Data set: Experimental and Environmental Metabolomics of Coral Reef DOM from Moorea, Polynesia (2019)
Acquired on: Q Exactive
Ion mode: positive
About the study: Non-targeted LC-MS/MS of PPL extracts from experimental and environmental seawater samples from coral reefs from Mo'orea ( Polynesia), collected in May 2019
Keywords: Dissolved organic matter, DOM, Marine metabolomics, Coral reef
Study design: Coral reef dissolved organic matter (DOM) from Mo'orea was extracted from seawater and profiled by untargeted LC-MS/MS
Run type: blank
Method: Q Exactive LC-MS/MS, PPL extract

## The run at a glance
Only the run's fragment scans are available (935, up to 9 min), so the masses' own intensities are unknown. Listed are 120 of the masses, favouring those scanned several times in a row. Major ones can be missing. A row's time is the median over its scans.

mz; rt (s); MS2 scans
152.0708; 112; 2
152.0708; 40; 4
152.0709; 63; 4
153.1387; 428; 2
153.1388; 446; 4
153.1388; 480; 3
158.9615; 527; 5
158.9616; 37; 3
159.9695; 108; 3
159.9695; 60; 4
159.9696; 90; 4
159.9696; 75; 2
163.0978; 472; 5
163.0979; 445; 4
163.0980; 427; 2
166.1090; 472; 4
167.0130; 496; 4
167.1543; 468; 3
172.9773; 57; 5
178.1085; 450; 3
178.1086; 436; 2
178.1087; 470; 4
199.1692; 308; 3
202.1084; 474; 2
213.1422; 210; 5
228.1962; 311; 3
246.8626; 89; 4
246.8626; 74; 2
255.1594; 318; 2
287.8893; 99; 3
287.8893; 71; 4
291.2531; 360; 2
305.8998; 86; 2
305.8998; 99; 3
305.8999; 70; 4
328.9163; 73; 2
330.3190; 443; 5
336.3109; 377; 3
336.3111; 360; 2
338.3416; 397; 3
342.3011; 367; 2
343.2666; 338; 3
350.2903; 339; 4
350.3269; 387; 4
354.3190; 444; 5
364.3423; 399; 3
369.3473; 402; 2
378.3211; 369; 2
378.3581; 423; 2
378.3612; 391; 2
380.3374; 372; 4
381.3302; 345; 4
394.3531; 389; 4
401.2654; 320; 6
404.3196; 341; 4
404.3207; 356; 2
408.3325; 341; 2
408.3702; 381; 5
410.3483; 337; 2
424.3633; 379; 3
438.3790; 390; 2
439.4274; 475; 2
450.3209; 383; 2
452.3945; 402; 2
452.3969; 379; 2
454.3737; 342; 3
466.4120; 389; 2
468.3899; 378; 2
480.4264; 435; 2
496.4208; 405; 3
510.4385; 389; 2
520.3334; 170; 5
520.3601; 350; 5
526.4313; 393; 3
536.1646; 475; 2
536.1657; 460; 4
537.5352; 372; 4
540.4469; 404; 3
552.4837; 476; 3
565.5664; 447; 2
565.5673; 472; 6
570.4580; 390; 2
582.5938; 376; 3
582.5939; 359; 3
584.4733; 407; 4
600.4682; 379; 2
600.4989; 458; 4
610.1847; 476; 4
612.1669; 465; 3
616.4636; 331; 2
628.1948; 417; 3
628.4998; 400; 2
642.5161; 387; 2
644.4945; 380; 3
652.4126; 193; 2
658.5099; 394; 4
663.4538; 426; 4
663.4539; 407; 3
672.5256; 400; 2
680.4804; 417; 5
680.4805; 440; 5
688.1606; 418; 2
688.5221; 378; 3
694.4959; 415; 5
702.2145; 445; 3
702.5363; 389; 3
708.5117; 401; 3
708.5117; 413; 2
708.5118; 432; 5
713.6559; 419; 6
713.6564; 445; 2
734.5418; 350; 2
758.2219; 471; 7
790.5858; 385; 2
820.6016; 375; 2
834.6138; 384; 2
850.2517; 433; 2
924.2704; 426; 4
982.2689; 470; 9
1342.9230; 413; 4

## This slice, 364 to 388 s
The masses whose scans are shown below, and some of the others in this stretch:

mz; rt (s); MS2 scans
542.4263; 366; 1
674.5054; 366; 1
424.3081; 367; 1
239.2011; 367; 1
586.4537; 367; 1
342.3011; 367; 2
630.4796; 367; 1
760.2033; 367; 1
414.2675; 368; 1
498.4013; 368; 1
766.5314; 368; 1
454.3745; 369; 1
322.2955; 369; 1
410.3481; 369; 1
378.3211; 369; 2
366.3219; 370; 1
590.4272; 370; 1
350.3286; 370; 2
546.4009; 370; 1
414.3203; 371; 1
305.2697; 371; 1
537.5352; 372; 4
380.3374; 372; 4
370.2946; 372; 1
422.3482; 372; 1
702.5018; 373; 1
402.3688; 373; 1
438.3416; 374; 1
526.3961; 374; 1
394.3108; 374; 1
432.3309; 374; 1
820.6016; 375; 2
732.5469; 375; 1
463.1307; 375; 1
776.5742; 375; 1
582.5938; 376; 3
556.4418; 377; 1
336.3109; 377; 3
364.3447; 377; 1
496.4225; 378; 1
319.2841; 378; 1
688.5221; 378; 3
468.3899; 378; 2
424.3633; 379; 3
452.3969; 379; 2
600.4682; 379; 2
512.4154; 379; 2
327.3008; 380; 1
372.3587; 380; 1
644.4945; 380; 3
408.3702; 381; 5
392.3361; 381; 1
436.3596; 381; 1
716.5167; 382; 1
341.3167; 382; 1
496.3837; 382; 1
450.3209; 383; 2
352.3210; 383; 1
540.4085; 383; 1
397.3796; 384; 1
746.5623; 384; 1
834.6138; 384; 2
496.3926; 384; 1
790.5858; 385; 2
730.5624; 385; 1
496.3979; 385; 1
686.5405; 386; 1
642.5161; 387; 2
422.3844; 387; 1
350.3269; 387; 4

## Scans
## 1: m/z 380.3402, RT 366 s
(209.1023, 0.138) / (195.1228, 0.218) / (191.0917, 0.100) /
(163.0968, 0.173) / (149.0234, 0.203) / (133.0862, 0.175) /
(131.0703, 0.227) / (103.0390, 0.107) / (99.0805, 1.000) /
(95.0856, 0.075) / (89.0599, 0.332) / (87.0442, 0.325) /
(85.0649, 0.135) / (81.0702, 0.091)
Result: Low-mass fragments fit 131.0703 C6H11O3+, 103.0390 C4H7O3+, 99.0805 C6H11O+, 95.0856 C7H11+, 89.0599 C4H9O2+, 87.0442 C4H7O2+, 85.0649 C5H9O+, 81.0702 C6H9+. Commonly read as 89.0599 (polyethylene glycol unit), though other structures fit. No formula scored well. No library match.

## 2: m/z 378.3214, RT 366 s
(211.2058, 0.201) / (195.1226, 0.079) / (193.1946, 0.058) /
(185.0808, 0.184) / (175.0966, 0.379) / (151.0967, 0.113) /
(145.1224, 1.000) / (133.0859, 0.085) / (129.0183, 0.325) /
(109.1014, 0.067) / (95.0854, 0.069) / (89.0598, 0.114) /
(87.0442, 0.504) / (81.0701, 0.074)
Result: Ion C20H44NO5+, likely [M+NH4]+ of C20H40O5; structure open. (p = 0.86).
Annotated peaks:
  81.0701: C6H9+
  87.0442: C4H7O2+
  95.0854: C7H11+
  109.1014: C8H13+
  145.1224: C8H17O2+
  151.0967: C6H15O4+
  175.0966: C8H15O4+
  193.1946: C14H25+
  195.1226: C8H19O5+ (loss of C12H25N)

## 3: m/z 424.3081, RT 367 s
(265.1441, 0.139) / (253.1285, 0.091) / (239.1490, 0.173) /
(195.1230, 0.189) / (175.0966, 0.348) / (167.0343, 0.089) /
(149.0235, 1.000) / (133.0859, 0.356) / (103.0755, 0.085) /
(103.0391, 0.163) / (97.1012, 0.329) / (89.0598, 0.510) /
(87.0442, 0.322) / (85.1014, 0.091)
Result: Low-mass fragments fit 103.0755 C5H11O2+, 103.0391 C4H7O3+, 97.1012 C7H13+, 89.0598 C4H9O2+, 87.0442 C4H7O2+, 85.1014 C6H13+. Commonly read as 89.0598 (polyethylene glycol unit), though other structures fit. No formula scored well. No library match.

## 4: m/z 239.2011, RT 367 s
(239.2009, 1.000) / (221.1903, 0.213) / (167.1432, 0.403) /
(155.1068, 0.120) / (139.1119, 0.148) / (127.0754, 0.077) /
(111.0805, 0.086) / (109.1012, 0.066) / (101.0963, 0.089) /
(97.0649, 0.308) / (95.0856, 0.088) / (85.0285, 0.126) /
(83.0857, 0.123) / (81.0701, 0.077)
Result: The ion is C15H27O2+. (p = 1.00).
Annotated peaks:
  81.0701: C6H9+ (loss of C9H18O2)
  83.0857: C6H11+ (loss of C9H16O2)
  85.0285: C4H5O2+ (loss of C11H22)
  95.0856: C7H11+ (loss of C8H16O2)
  97.0649: C6H9O+ (loss of C9H18O)
  101.0963: C6H13O+ (loss of C9H14O)
  109.1012: C8H13+ (loss of C7H14O2)
  111.0805: C7H11O+ (loss of C8H16O)
  127.0754: C7H11O2+ (loss of C8H16)
  139.1119: C9H15O+ (loss of C6H12O)
  155.1068: C9H15O2+ (loss of C6H12)
  167.1432: C11H19O+ (loss of C4H8O)
  221.1903: C15H25O+ (loss of H2O)
  239.2009: C15H27O2+ precursor

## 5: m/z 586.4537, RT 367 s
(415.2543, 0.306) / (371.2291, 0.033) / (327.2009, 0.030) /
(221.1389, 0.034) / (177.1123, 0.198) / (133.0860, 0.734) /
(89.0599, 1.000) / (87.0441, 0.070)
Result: Ion C29H64NO10+, likely [M+NH4]+ of C29H60O10; structure open. (p = 0.97). Class: Organooxygen compounds.
Annotated peaks:
  87.0441: C4H7O2+
  89.0599: C4H9O2+
  177.1123: C8H17O4+
  415.2543: C18H39O10+ (loss of C11H25N)
Possible structures for C29H60O10 [M+NH4]+ (probability):
  CCCCCCCCCCCOCCOCCOCCOCCOCCOCCOCCOCCOCCO: 17%
  CCCCCCCCCC(C)OCCOCCOCCOCCOCCOCCOCCOCCOCCO (in silico): 5%
  none of these: 78%

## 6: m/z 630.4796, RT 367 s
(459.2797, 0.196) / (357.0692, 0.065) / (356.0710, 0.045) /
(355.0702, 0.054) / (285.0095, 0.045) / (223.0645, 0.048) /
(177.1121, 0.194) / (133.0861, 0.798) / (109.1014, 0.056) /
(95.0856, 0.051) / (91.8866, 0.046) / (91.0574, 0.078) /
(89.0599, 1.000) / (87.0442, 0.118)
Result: Ion C31H68NO11+, likely [M+NH4]+ of C31H64O11; structure open. (p = 0.95).
Annotated peaks:
  87.0442: C4H7O2+
  89.0599: C4H9O2+
  95.0856: C7H11+
  109.1014: C8H13+
  177.1121: C8H17O4+
  459.2797: C20H43O11+ (loss of C11H25N)
Possible structures for C31H64O11 [M+NH4]+ (probability):
  CCCCCCCCCCCOCCOCCOCCOCCOCCOCCOCCOCCOCCOCCO: 13%
  CCCCCCCCCC(C)OCCOCCOCCOCCOCCOCCOCCOCCOCCOCCO (in silico): 3%
  none of these: 84%

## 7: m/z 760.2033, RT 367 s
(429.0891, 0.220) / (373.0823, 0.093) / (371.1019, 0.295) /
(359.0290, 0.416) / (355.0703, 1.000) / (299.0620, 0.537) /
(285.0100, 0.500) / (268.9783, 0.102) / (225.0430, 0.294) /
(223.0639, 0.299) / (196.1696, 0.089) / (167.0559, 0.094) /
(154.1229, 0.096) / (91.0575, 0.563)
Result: Reads as siloxane background ion. (p = 0.95)

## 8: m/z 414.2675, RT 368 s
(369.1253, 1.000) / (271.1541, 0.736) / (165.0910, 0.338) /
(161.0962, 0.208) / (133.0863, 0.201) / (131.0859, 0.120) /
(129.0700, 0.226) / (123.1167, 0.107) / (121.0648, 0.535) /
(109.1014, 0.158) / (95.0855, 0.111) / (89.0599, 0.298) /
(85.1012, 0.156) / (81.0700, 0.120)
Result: Low-mass fragments fit 131.0859 C10H11+, 129.0700 C10H9+, 123.1167 C9H15+, 121.0648 C8H9O+, 109.1014 C8H13+, 95.0855 C7H11+, 89.0599 C4H9O2+, 85.1012 C6H13+, 81.0700 C6H9+. Commonly read as 89.0599 (polyethylene glycol unit), though other structures fit. No formula scored well. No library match.

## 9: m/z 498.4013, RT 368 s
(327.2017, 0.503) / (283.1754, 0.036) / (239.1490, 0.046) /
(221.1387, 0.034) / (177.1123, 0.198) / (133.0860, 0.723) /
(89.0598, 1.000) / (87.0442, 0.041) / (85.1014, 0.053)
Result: Tentatively CCCCCCCCCCCOCCOCCOCCOCCOCCOCCOCCO or a related isomer (C25H52O8, [M+NH4]+). (p = 0.54).
Annotated peaks:
  85.1014: C6H13+
  87.0442: C4H7O2+
  89.0598: C4H9O2+
  177.1123: C8H17O4+
  239.1490: C10H23O6+
  327.2017: C14H31O8+ (loss of C11H25N)

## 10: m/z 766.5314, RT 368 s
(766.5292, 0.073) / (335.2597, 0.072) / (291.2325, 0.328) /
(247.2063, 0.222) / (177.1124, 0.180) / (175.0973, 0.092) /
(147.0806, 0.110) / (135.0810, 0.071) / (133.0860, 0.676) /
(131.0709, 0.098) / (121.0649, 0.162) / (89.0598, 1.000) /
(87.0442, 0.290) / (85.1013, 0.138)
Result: Tentatively CCCCCCCCCc1ccc(OCCOCCOCCOCCOCCOCCOCCOCCOCCOCCOCCOCCO)cc1 or a related isomer (C39H72O13, [M+NH4]+). (p = 0.52).
Annotated peaks:
  85.1013: C6H13+
  87.0442: C4H7O2+
  89.0598: C4H9O2+
  121.0649: C8H9O+
  131.0709: C6H11O3+
  135.0810: C9H11O+
  147.0806: C10H11O+
  175.0973: C8H15O4+
  177.1124: C8H17O4+
  247.2063: C17H27O+
  291.2325: C19H31O2+
  335.2597: C21H35O3+
  766.5292: C39H76NO13+ precursor
Possible structures for C39H72O13 [M+NH4]+ (probability):
  CCCCCCCCCc1ccc(OCCOCCOCCOCCOCCOCCOCCOCCOCCOCCOCCOCCO)cc1: 33%
  CCCCCCC(C)(C)c1ccc(OCCOCCOCCOCCOCCOCCOCCOCCOCCOCCOCCOCCO)cc1: 4%
  none of these: 63%

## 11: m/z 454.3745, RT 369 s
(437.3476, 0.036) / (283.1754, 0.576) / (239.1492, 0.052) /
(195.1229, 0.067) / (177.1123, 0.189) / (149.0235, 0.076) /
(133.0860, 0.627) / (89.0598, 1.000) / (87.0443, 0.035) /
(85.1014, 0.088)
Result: Tentatively CCCCCCCCCCCOCCOCCOCCOCCOCCOCCO or a related isomer (C23H48O7, [M+NH4]+). (p = 0.65).
Annotated peaks:
  85.1014: C6H13+
  89.0598: C4H9O2+
  177.1123: C8H17O4+
  195.1229: C8H19O5+
  239.1492: C10H23O6+
  283.1754: C12H27O7+ (loss of C11H25N)

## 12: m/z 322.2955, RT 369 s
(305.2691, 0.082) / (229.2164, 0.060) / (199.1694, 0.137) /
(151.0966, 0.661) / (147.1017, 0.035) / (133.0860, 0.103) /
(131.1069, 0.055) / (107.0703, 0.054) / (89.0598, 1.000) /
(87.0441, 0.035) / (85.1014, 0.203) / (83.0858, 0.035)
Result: Tentatively 2-[2-(2-undecoxyethoxy)ethoxy]ethanol, CCCCCCCCCCCOCCOCCOCCO or a related isomer (C17H36O4, [M+NH4]+). (p = 0.68). Class: Organooxygen compounds.
Annotated peaks:
  85.1014: C6H13+
  107.0703: C4H11O3+
  131.1069: C7H15O2+
  151.0966: C6H15O4+ (loss of C11H25N)
  229.2164: C14H29O2+
  305.2691: C17H37O4+ (loss of NH3)

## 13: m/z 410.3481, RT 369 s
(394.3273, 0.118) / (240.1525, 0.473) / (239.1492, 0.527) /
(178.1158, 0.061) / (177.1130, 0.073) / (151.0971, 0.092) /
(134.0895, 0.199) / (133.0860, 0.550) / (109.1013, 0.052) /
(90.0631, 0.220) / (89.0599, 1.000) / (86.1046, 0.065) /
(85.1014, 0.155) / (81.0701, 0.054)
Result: Tentatively 2-[2-[2-[2-(2-undecoxyethoxy)ethoxy]ethoxy]ethoxy]ethanol, CCCCCCCCCCCOCCOCCOCCOCCOCCO or a related isomer (C21H44O6, [M+NH4]+). (p = 0.59). Class: Organooxygen compounds.
Annotated peaks:
  81.0701: C6H9+
  85.1014: C6H13+
  109.1013: C8H13+
  151.0971: C6H15O4+
  239.1492: C10H23O6+ (loss of C11H25N)

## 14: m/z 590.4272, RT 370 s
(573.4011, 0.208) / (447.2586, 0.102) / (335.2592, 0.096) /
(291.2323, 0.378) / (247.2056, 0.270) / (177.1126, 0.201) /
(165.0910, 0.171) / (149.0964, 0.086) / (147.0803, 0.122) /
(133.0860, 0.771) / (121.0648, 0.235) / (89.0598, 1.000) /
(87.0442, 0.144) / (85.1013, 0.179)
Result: Tentatively CCCCCCCCCc1ccc(OCCOCCOCCOCCOCCOCCOCCOCCO)cc1 or a related isomer (C31H56O9, [M+NH4]+). (p = 0.52). Class: Phenol ethers.
Annotated peaks:
  85.1013: C6H13+
  87.0442: C4H7O2+
  121.0648: C8H9O+
  147.0803: C10H11O+
  149.0964: C10H13O+
  165.0910: C10H13O2+
  247.2056: C17H27O+
  291.2323: C19H31O2+
  447.2586: C22H39O9+ (loss of C9H21N)
  573.4011: C31H57O9+ (loss of NH3)
Possible structures for C31H56O9 [M+NH4]+ (probability):
  CCCCCCCCCc1ccc(OCCOCCOCCOCCOCCOCCOCCOCCO)cc1: 30%
  CCCCCCC(C)(C)c1ccc(OCCOCCOCCOCCOCCOCCOCCOCCO)cc1: 20%
  none of these: 50%

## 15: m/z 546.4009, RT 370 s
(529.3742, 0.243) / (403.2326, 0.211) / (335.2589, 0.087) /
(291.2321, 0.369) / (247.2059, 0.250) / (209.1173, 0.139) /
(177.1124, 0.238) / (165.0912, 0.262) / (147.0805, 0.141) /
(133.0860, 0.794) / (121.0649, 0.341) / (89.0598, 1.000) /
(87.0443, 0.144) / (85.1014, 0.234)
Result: Tentatively CCCCCCCCCc1ccc(OCCOCCOCCOCCOCCOCCOCCO)cc1 or a related isomer (C29H52O8, [M+NH4]+). (p = 0.52).
Annotated peaks:
  85.1014: C6H13+
  87.0443: C4H7O2+
  121.0649: C8H9O+
  147.0805: C10H11O+
  165.0912: C10H13O2+
  209.1173: C12H17O3+
  247.2059: C17H27O+
  291.2321: C19H31O2+
  403.2326: C20H35O8+ (loss of C9H21N)
  529.3742: C29H53O8+ (loss of NH3)
Possible structures for C29H52O8 [M+NH4]+ (probability):
  CCCCCCCCCc1ccc(OCCOCCOCCOCCOCCOCCOCCO)cc1: 22%
  CCCCCCC(C)(C)c1ccc(OCCOCCOCCOCCOCCOCCOCCO)cc1: 18%
  none of these: 60%

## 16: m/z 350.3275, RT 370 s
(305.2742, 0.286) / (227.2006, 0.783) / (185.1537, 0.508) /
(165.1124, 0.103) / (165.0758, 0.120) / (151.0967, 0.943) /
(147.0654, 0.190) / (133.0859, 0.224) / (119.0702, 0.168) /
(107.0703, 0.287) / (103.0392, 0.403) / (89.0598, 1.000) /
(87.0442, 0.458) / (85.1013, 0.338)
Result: Tentatively 2-[2-(2-tridecoxyethoxy)ethoxy]ethanol, CCCCCCCCCCCCCOCCOCCOCCO or a related isomer (C19H40O4, [M+NH4]+). (p = 0.51).
Annotated peaks:
  85.1013: C6H13+
  87.0442: C4H7O2+
  103.0392: C4H7O3+
  107.0703: C4H11O3+
  119.0702: C5H11O3+
  151.0967: C6H15O4+ (loss of C13H29N)
  165.1124: C7H17O4+ (loss of C12H27N)
  185.1537: C11H21O2+
Possible structures for C19H40O4 [M+NH4]+ (probability):
  2-[2-(2-tridecoxyethoxy)ethoxy]ethanol, CCCCCCCCCCCCCOCCOCCOCCO: 36%
  none of these: 64%

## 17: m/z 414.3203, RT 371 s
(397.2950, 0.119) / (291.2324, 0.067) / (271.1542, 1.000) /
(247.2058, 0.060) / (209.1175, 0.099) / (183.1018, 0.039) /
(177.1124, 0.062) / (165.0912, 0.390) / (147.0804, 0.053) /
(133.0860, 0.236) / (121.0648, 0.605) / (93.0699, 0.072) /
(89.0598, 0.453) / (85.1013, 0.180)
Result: Ion C23H44NO5+, likely [M+NH4]+ of C23H40O5; structure open. (p = 1.00).
Annotated peaks:
  85.1013: C6H13+
  93.0699: C7H9+
  121.0648: C8H9O+
  147.0804: C10H11O+
  165.0912: C10H13O2+
  209.1175: C12H17O3+
  271.1542: C14H23O5+ (loss of C9H21N)
  397.2950: C23H41O5+ (loss of NH3)

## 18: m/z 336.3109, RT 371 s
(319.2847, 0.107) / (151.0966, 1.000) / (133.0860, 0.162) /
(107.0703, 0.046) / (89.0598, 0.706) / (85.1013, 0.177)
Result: [M+NH4]+ of C18H38O4: Triethylene Glycol Monododecyl Ether, CCCCCCCCCCCCOCCOCCOCCO, or an isomer much like it. (p = 0.95).
Annotated peaks:
  85.1013: C6H13+
  107.0703: C4H11O3+
  151.0966: C6H15O4+ (loss of C12H27N)
  319.2847: C18H39O4+ (loss of NH3)
Possible structures for C18H38O4 [M+NH4]+ (probability):
  Triethylene Glycol Monododecyl Ether, CCCCCCCCCCCCOCCOCCOCCO: 36%
  2-[2-[2-(10-methylundecoxy)ethoxy]ethoxy]ethanol, CC(C)CCCCCCCCCOCCOCCOCCO: 6%
  2-[2-[2-(3-methylundecoxy)ethoxy]ethoxy]ethanol, CCCCCCCCC(C)CCOCCOCCOCCO: 5%
  2-[2-[2-(9-methylundecoxy)ethoxy]ethoxy]ethanol, CCC(C)CCCCCCCCOCCOCCOCCO: 4%
  2-[2-[2-(5-methylundecoxy)ethoxy]ethoxy]ethanol, CCCCCCC(C)CCCCOCCOCCOCCO: 3%
  none of these: 46%

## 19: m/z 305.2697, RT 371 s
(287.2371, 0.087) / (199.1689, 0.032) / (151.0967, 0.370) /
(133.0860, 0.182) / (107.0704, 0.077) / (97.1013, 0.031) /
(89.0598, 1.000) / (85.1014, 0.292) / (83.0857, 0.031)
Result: Comes out with scan 12, and together they fit one molecule, C17H36O4, as [M+NH4]+ there and [M+H]+ here. Likely 2-[2-(2-undecoxyethoxy)ethoxy]ethanol, CCCCCCCCCCCOCCOCCOCCO or a close isomer (C17H36O4, [M+H]+). (p = 0.71). Class: Organooxygen compounds.
Annotated peaks:
  85.1014: C6H13+
  107.0704: C4H11O3+ (loss of C13H26O)
  151.0967: C6H15O4+ (loss of C11H22)

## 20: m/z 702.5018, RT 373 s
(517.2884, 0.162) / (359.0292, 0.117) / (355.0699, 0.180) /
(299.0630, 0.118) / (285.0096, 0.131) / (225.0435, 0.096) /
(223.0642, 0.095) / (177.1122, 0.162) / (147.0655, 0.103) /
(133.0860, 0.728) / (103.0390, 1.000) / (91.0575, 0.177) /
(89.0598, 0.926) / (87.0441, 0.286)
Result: Ion C34H72NO13+, likely [M+NH4]+ of C34H68O13; structure open. (p = 0.94).
Annotated peaks:
  87.0441: C4H7O2+
  89.0598: C4H9O2+
  103.0390: C4H7O3+
  147.0655: C6H11O4+
  177.1122: C8H17O4+

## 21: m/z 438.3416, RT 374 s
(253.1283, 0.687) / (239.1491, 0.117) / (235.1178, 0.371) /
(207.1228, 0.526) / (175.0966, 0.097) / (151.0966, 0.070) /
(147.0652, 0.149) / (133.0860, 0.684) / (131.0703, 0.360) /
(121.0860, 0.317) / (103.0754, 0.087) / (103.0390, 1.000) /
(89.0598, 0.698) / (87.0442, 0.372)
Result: Ion C22H48NO7+, likely [M+NH4]+ of C22H44O7; structure open. (p = 0.92).
Annotated peaks:
  87.0442: C4H7O2+
  89.0598: C4H9O2+
  103.0390: C4H7O3+
  103.0754: C5H11O2+
  121.0860: C5H13O3+
  131.0703: C6H11O3+
  147.0652: C6H11O4+
  151.0966: C6H15O4+
  175.0966: C8H15O4+
  207.1228: C9H19O5+
  235.1178: C10H19O6+
  239.1491: C10H23O6+ (loss of C12H25NO)
  253.1283: C10H21O7+ (loss of C12H27N)
Possible structures for C22H44O7 [M+NH4]+ (probability):
  3,6,9,12,15-Pentaoxaheptacosanoicacid, CCCCCCCCCCCCOCCOCCOCCOCCOCC(=O)O: 15%
  CCCCCCCCCCCCOC(=O)COCCOCCOCCOCCO (in silico): 4%
  none of these: 81%

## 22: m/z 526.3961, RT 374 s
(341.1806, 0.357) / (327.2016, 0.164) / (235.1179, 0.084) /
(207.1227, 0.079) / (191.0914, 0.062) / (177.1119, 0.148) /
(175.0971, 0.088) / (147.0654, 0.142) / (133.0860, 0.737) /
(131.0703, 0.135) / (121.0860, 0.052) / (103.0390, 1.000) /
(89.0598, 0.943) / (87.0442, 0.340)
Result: Ion C26H56NO9+, likely [M+NH4]+ of C26H52O9; structure open. (p = 0.93).
Annotated peaks:
  87.0442: C4H7O2+
  89.0598: C4H9O2+
  103.0390: C4H7O3+
  121.0860: C5H13O3+
  131.0703: C6H11O3+
  147.0654: C6H11O4+
  175.0971: C8H15O4+
  177.1119: C8H17O4+
  191.0914: C8H15O5+
  207.1227: C9H19O5+
  235.1179: C10H19O6+
  327.2016: C14H31O8+ (loss of C12H25NO)
  341.1806: C14H29O9+ (loss of C12H27N)

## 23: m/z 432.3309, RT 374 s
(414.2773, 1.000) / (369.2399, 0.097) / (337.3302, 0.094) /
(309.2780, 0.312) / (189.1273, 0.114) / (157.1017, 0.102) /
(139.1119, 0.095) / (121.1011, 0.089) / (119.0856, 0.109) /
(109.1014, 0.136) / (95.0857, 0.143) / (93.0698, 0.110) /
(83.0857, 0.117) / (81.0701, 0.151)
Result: Low-mass fragments fit 157.1017 C12H13+, 139.1119 C9H15O+, 121.1011 C9H13+, 119.0856 C9H11+, 109.1014 C8H13+, 95.0857 C7H11+, 93.0698 C7H9+, 83.0857 C6H11+, 81.0701 C6H9+. No formula scored well. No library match.

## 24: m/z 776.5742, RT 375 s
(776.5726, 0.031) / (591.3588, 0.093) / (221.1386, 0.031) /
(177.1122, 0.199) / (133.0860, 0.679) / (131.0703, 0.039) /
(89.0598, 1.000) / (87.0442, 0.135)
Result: Tentative composition C38H82NO14+. (p = 0.50).
Annotated peaks:
  87.0442: C4H7O2+
  89.0598: C4H9O2+
  177.1122: C8H17O4+
  591.3588: C26H55O14+ (loss of C12H27N)
  776.5726: C38H82NO14+ precursor
Possible structures for C38H78O14 [M+NH4]+ (probability):
  CCCCCCCCCCCCOCCOCCOCCOCCOCCOCCOCCOCCOCCOCCOCCOCCOCCO: 42%
  none of these: 58%

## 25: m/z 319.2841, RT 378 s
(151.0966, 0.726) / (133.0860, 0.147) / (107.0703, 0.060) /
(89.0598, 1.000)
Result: Elutes with scan 18, and the two masses fit one molecule, C18H38O4, as [M+NH4]+ there and [M+H]+ here. So this ion is probably C18H39O4+.
Annotated peaks:
  107.0703: C4H11O3+
  151.0966: C6H15O4+ (loss of C12H24)

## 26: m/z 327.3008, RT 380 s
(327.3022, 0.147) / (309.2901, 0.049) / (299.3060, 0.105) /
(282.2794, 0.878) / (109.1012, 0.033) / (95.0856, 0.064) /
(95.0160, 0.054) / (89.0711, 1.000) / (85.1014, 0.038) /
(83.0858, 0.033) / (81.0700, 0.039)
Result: The ion is C19H39N2O2+. (p = 0.99).
Annotated peaks:
  89.0711: C3H9N2O+
  95.0856: C7H11+
  282.2794: C18H36NO+ (loss of CH3NO)
  299.3060: C18H39N2O+ (loss of CO)
  309.2901: C19H37N2O+ (loss of H2O)
  327.3022: C19H39N2O2+ precursor

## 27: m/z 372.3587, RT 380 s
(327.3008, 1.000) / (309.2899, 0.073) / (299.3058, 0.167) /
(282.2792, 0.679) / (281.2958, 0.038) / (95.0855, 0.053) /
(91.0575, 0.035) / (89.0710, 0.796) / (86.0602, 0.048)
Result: Precursor loses C2H7N to 327.3008. Low-mass fragments fit 95.0855 C7H11+, 89.0710 C3H9N2O+. Formula candidates: C21H46N3O2+, score 0.11. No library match.

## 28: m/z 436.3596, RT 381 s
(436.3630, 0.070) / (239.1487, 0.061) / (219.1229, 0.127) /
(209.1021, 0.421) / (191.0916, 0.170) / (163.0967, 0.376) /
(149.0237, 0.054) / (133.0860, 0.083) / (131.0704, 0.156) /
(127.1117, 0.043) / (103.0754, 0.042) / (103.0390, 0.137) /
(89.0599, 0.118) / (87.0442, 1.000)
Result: Low-mass fragments fit 131.0704 C6H11O3+, 103.0390 C4H7O3+, 89.0599 C4H9O2+, 87.0442 C4H7O2+. No formula scored well. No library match.

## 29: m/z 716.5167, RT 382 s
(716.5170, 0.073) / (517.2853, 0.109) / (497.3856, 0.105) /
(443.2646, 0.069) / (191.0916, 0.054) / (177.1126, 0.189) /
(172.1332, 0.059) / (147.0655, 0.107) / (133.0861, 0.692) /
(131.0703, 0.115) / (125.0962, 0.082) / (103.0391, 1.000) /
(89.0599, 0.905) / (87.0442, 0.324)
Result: Ion C35H74NO13+, likely [M+NH4]+ of C35H70O13; structure open. (p = 0.90).
Annotated peaks:
  87.0442: C4H7O2+
  89.0599: C4H9O2+
  103.0391: C4H7O3+
  125.0962: C8H13O+
  131.0703: C6H11O3+
  147.0655: C6H11O4+
  172.1332: C9H18NO2+
  177.1126: C8H17O4+
  191.0916: C8H15O5+
  517.2853: C22H45O13+ (loss of C13H29N)
  716.5170: C35H74NO13+ precursor
Possible structures for C35H70O13 [M+NH4]+ (probability):
  CCCCCCCCCCCCCOCCOCCOCCOCCOCCOCCOCCOCCOCCOCCOCC(=O)O: 23%
  CCCCCCCCCOCCOCCOCCOCCOCCOCCOCCOCCOCCOCCOCC(=O)OC(C)(C)C (in silico): 5%
  none of these: 72%

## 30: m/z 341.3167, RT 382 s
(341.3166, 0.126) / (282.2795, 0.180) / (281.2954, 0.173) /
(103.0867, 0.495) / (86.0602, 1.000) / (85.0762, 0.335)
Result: Ion C20H41N2O2+, likely [M+H]+ of C20H40N2O2; structure open. (p = 0.99).
Annotated peaks:
  85.0762: C4H9N2+
  86.0602: C4H8NO+
  103.0867: C4H11N2O+
  281.2954: C18H37N2+ (loss of C2H4O2)
  282.2795: C18H36NO+ (loss of C2H5NO)
  341.3166: C20H41N2O2+ precursor
Possible structures for C20H40N2O2 [M+H]+ (probability):
  CCCCCCCCCCCCCCCC(=O)NCCNC(C)=O (in silico): 20%
  none of these: 80%

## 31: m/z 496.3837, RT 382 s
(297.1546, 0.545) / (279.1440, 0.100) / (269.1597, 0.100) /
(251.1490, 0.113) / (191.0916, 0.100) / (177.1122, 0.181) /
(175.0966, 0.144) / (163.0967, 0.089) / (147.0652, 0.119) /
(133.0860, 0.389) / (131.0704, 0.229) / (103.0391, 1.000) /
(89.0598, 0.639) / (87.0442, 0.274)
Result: Ion C25H54NO8+, likely [M+NH4]+ of C25H50O8; structure open. (p = 0.92). Class: Carboxylic acids and derivatives.
Annotated peaks:
  87.0442: C4H7O2+
  89.0598: C4H9O2+
  103.0391: C4H7O3+
  131.0704: C6H11O3+
  147.0652: C6H11O4+
  163.0967: C7H15O4+
  175.0966: C8H15O4+
  177.1122: C8H17O4+
  191.0916: C8H15O5+
  251.1490: C11H23O6+
  269.1597: C11H25O7+
  297.1546: C12H25O8+ (loss of C13H29N)

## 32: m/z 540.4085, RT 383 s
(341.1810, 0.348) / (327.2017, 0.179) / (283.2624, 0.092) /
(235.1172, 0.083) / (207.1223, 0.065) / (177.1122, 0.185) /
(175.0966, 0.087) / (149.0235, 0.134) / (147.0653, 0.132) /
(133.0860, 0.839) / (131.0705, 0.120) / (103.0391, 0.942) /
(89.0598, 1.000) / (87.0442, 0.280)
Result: Ion C27H58NO9+, likely [M+NH4]+ of C27H54O9; structure open. (p = 0.96). Class: Carboxylic acids and derivatives.
Annotated peaks:
  87.0442: C4H7O2+
  89.0598: C4H9O2+
  103.0391: C4H7O3+
  131.0705: C6H11O3+
  147.0653: C6H11O4+
  149.0235: C8H5O3+
  175.0966: C8H15O4+
  177.1122: C8H17O4+
  207.1223: C9H19O5+
  235.1172: C10H19O6+
  283.2624: C18H35O2+
  327.2017: C14H31O8+
  341.1810: C14H29O9+ (loss of C13H29N)
Possible structures for C27H54O9 [M+NH4]+ (probability):
  CCCCCCCCCCCCCOCCOCCOCCOCCOCCOCCOCC(=O)O: 27%
  CCCCCCCCCCCCCOC(=O)COCCOCCOCCOCCOCCOCCO (in silico): 3%
  none of these: 70%

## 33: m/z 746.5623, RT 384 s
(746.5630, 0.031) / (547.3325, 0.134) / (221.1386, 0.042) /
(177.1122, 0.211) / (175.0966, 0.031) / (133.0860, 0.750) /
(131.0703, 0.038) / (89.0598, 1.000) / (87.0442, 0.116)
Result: Tentative composition C37H80NO13+. (p = 0.66).
Annotated peaks:
  87.0442: C4H7O2+
  89.0598: C4H9O2+
  177.1122: C8H17O4+
  221.1386: C10H21O5+
  547.3325: C24H51O13+ (loss of C13H29N)
  746.5630: C37H80NO13+ precursor
Possible structures for C37H76O13 [M+NH4]+ (probability):
  CCCCCCCCCCCCCOCCOCCOCCOCCOCCOCCOCCOCCOCCOCCOCCOCCO: 16%
  CCCCCCCCCCCC(C)OCCOCCOCCOCCOCCOCCOCCOCCOCCOCCOCCOCCO (in silico): 6%
  none of these: 78%

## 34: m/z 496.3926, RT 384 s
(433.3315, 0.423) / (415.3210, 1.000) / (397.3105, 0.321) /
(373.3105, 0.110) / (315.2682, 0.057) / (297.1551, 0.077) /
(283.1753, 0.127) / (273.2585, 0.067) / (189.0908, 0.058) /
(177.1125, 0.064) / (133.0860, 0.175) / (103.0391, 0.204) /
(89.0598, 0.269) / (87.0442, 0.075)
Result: Low-mass fragments fit 103.0391 C4H7O3+, 89.0598 C4H9O2+, 87.0442 C4H7O2+. Commonly read as 89.0598 (polyethylene glycol unit), though other structures fit. No formula scored well. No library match.

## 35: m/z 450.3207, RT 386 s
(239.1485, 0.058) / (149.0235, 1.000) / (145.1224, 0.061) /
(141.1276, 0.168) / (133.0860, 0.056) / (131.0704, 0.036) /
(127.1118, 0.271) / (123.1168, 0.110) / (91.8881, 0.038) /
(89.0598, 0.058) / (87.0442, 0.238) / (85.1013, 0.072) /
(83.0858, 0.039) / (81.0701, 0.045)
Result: Tentative composition C26H44NO5+. A better scan would help confirm this. (p = 0.85).
Annotated peaks:
  81.0701: C6H9+
  85.1013: C6H13+
  87.0442: C4H7O2+
  123.1168: C9H15+
  127.1118: C8H15O+
  141.1276: C9H17O+
  145.1224: C8H17O2+
  149.0235: C8H5O3+

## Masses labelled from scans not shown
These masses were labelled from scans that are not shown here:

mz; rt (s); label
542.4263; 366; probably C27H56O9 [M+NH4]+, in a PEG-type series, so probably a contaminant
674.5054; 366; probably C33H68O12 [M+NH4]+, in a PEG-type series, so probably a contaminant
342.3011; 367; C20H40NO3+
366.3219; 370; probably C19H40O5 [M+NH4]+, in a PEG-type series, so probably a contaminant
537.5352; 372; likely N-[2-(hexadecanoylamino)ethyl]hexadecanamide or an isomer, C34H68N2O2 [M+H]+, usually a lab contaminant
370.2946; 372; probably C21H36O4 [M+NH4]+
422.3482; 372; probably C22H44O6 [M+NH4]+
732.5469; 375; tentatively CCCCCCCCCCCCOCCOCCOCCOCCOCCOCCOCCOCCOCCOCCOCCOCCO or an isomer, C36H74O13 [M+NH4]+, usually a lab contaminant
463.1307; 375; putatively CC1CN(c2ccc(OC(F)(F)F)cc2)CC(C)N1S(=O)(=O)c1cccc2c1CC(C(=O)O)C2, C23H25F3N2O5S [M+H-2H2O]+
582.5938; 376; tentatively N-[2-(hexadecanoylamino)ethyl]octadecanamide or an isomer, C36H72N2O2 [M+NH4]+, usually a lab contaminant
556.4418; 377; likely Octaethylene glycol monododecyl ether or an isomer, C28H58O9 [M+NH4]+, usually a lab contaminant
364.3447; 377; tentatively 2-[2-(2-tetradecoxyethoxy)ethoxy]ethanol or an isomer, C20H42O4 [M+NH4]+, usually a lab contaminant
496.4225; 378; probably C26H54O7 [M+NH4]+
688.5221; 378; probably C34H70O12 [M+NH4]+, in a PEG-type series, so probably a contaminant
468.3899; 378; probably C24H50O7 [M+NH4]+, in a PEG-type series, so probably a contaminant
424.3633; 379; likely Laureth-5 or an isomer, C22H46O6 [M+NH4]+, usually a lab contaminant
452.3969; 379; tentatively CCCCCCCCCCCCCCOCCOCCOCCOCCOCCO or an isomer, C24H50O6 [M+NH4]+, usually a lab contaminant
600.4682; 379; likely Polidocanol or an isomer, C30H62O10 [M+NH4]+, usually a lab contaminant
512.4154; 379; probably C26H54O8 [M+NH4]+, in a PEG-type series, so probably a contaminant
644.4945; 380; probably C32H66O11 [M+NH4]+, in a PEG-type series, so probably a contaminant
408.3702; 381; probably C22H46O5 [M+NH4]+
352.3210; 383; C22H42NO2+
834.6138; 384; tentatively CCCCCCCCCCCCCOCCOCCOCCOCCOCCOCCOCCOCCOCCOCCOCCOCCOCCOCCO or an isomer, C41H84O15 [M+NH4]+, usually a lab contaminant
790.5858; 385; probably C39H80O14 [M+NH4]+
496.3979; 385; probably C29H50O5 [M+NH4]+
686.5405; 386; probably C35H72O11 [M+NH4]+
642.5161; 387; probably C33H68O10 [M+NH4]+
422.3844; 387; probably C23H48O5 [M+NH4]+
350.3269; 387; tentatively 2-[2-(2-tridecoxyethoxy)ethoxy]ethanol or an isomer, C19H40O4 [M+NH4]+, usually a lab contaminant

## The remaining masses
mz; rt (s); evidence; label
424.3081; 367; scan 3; no label
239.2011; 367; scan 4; C15H27O2+
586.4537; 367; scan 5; probably C29H60O10 [M+NH4]+, in a PEG-type series, so probably a contaminant
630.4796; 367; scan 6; probably C31H64O11 [M+NH4]+, in a PEG-type series, so probably a contaminant
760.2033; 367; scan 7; probably a siloxane background ion
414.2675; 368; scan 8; no label
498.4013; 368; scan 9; tentatively CCCCCCCCCCCOCCOCCOCCOCCOCCOCCOCCO or an isomer, C25H52O8 [M+NH4]+, usually a lab contaminant
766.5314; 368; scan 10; tentatively CCCCCCCCCc1ccc(OCCOCCOCCOCCOCCOCCOCCOCCOCCOCCOCCOCCO)cc1 or an isomer, C39H72O13 [M+NH4]+, usually a lab contaminant
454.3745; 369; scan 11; tentatively CCCCCCCCCCCOCCOCCOCCOCCOCCOCCO or an isomer, C23H48O7 [M+NH4]+, usually a lab contaminant
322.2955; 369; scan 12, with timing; probably [M+NH4]+ of the molecule that gives 305.2697 (likely 2-[2-(2-undecoxyethoxy)ethoxy]ethanol or an isomer), usually a lab contaminant
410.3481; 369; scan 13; tentatively 2-[2-[2-[2-(2-undecoxyethoxy)ethoxy]ethoxy]ethoxy]ethanol or an isomer, C21H44O6 [M+NH4]+, usually a lab contaminant
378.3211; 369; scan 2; probably C20H40O5 [M+NH4]+
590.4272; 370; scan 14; tentatively CCCCCCCCCc1ccc(OCCOCCOCCOCCOCCOCCOCCOCCO)cc1 or an isomer, C31H56O9 [M+NH4]+, usually a lab contaminant
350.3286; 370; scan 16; tentatively 2-[2-(2-tridecoxyethoxy)ethoxy]ethanol or an isomer, C19H40O4 [M+NH4]+, usually a lab contaminant
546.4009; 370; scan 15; tentatively CCCCCCCCCc1ccc(OCCOCCOCCOCCOCCOCCOCCO)cc1 or an isomer, C29H52O8 [M+NH4]+, usually a lab contaminant
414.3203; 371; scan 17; probably C23H40O5 [M+NH4]+
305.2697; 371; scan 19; likely 2-[2-(2-undecoxyethoxy)ethoxy]ethanol or an isomer, C17H36O4 [M+H]+, usually a lab contaminant
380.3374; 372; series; likely an ethoxylated polymer, in a series with steps of C2H4O
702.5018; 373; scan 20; probably C34H68O13 [M+NH4]+
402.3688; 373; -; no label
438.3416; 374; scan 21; probably C22H44O7 [M+NH4]+
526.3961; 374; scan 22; probably C26H52O9 [M+NH4]+
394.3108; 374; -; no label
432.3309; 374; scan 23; no label
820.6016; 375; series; likely an ethoxylated polymer, in a series with steps of C2H4O
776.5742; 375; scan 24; tentatively C38H82NO14+, in a PEG-type series, so probably a contaminant
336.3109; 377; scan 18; Triethylene Glycol Monododecyl Ether or an isomer, C18H38O4 [M+NH4]+, usually a lab contaminant
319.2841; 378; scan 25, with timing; probably [M+H]+ of the molecule that gives 336.3109 (Triethylene Glycol Monododecyl Ether or an isomer), usually a lab contaminant
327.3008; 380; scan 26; C19H39N2O2+
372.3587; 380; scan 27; no label
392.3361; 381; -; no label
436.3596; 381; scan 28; no label
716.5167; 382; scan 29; probably C35H70O13 [M+NH4]+
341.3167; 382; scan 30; probably C20H40N2O2 [M+H]+
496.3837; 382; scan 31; probably C25H50O8 [M+NH4]+
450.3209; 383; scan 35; tentatively C26H44NO5+
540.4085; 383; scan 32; probably C27H54O9 [M+NH4]+
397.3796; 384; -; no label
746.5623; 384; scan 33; tentatively C37H80NO13+
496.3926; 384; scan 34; no label
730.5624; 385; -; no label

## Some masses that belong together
- At 371 s, 2 masses probably come from one molecule, likely 2-[2-(2-undecoxyethoxy)ethoxy]ethanol or an isomer (C17H36O4), usually a lab contaminant: 305.2697 [M+H]+ and 322.2955 [M+NH4]+.
- At 377 s, 2 masses probably come from one molecule, Triethylene Glycol Monododecyl Ether or an isomer (C18H38O4), usually a lab contaminant: 336.3109 [M+NH4]+ and 319.2841 [M+H]+.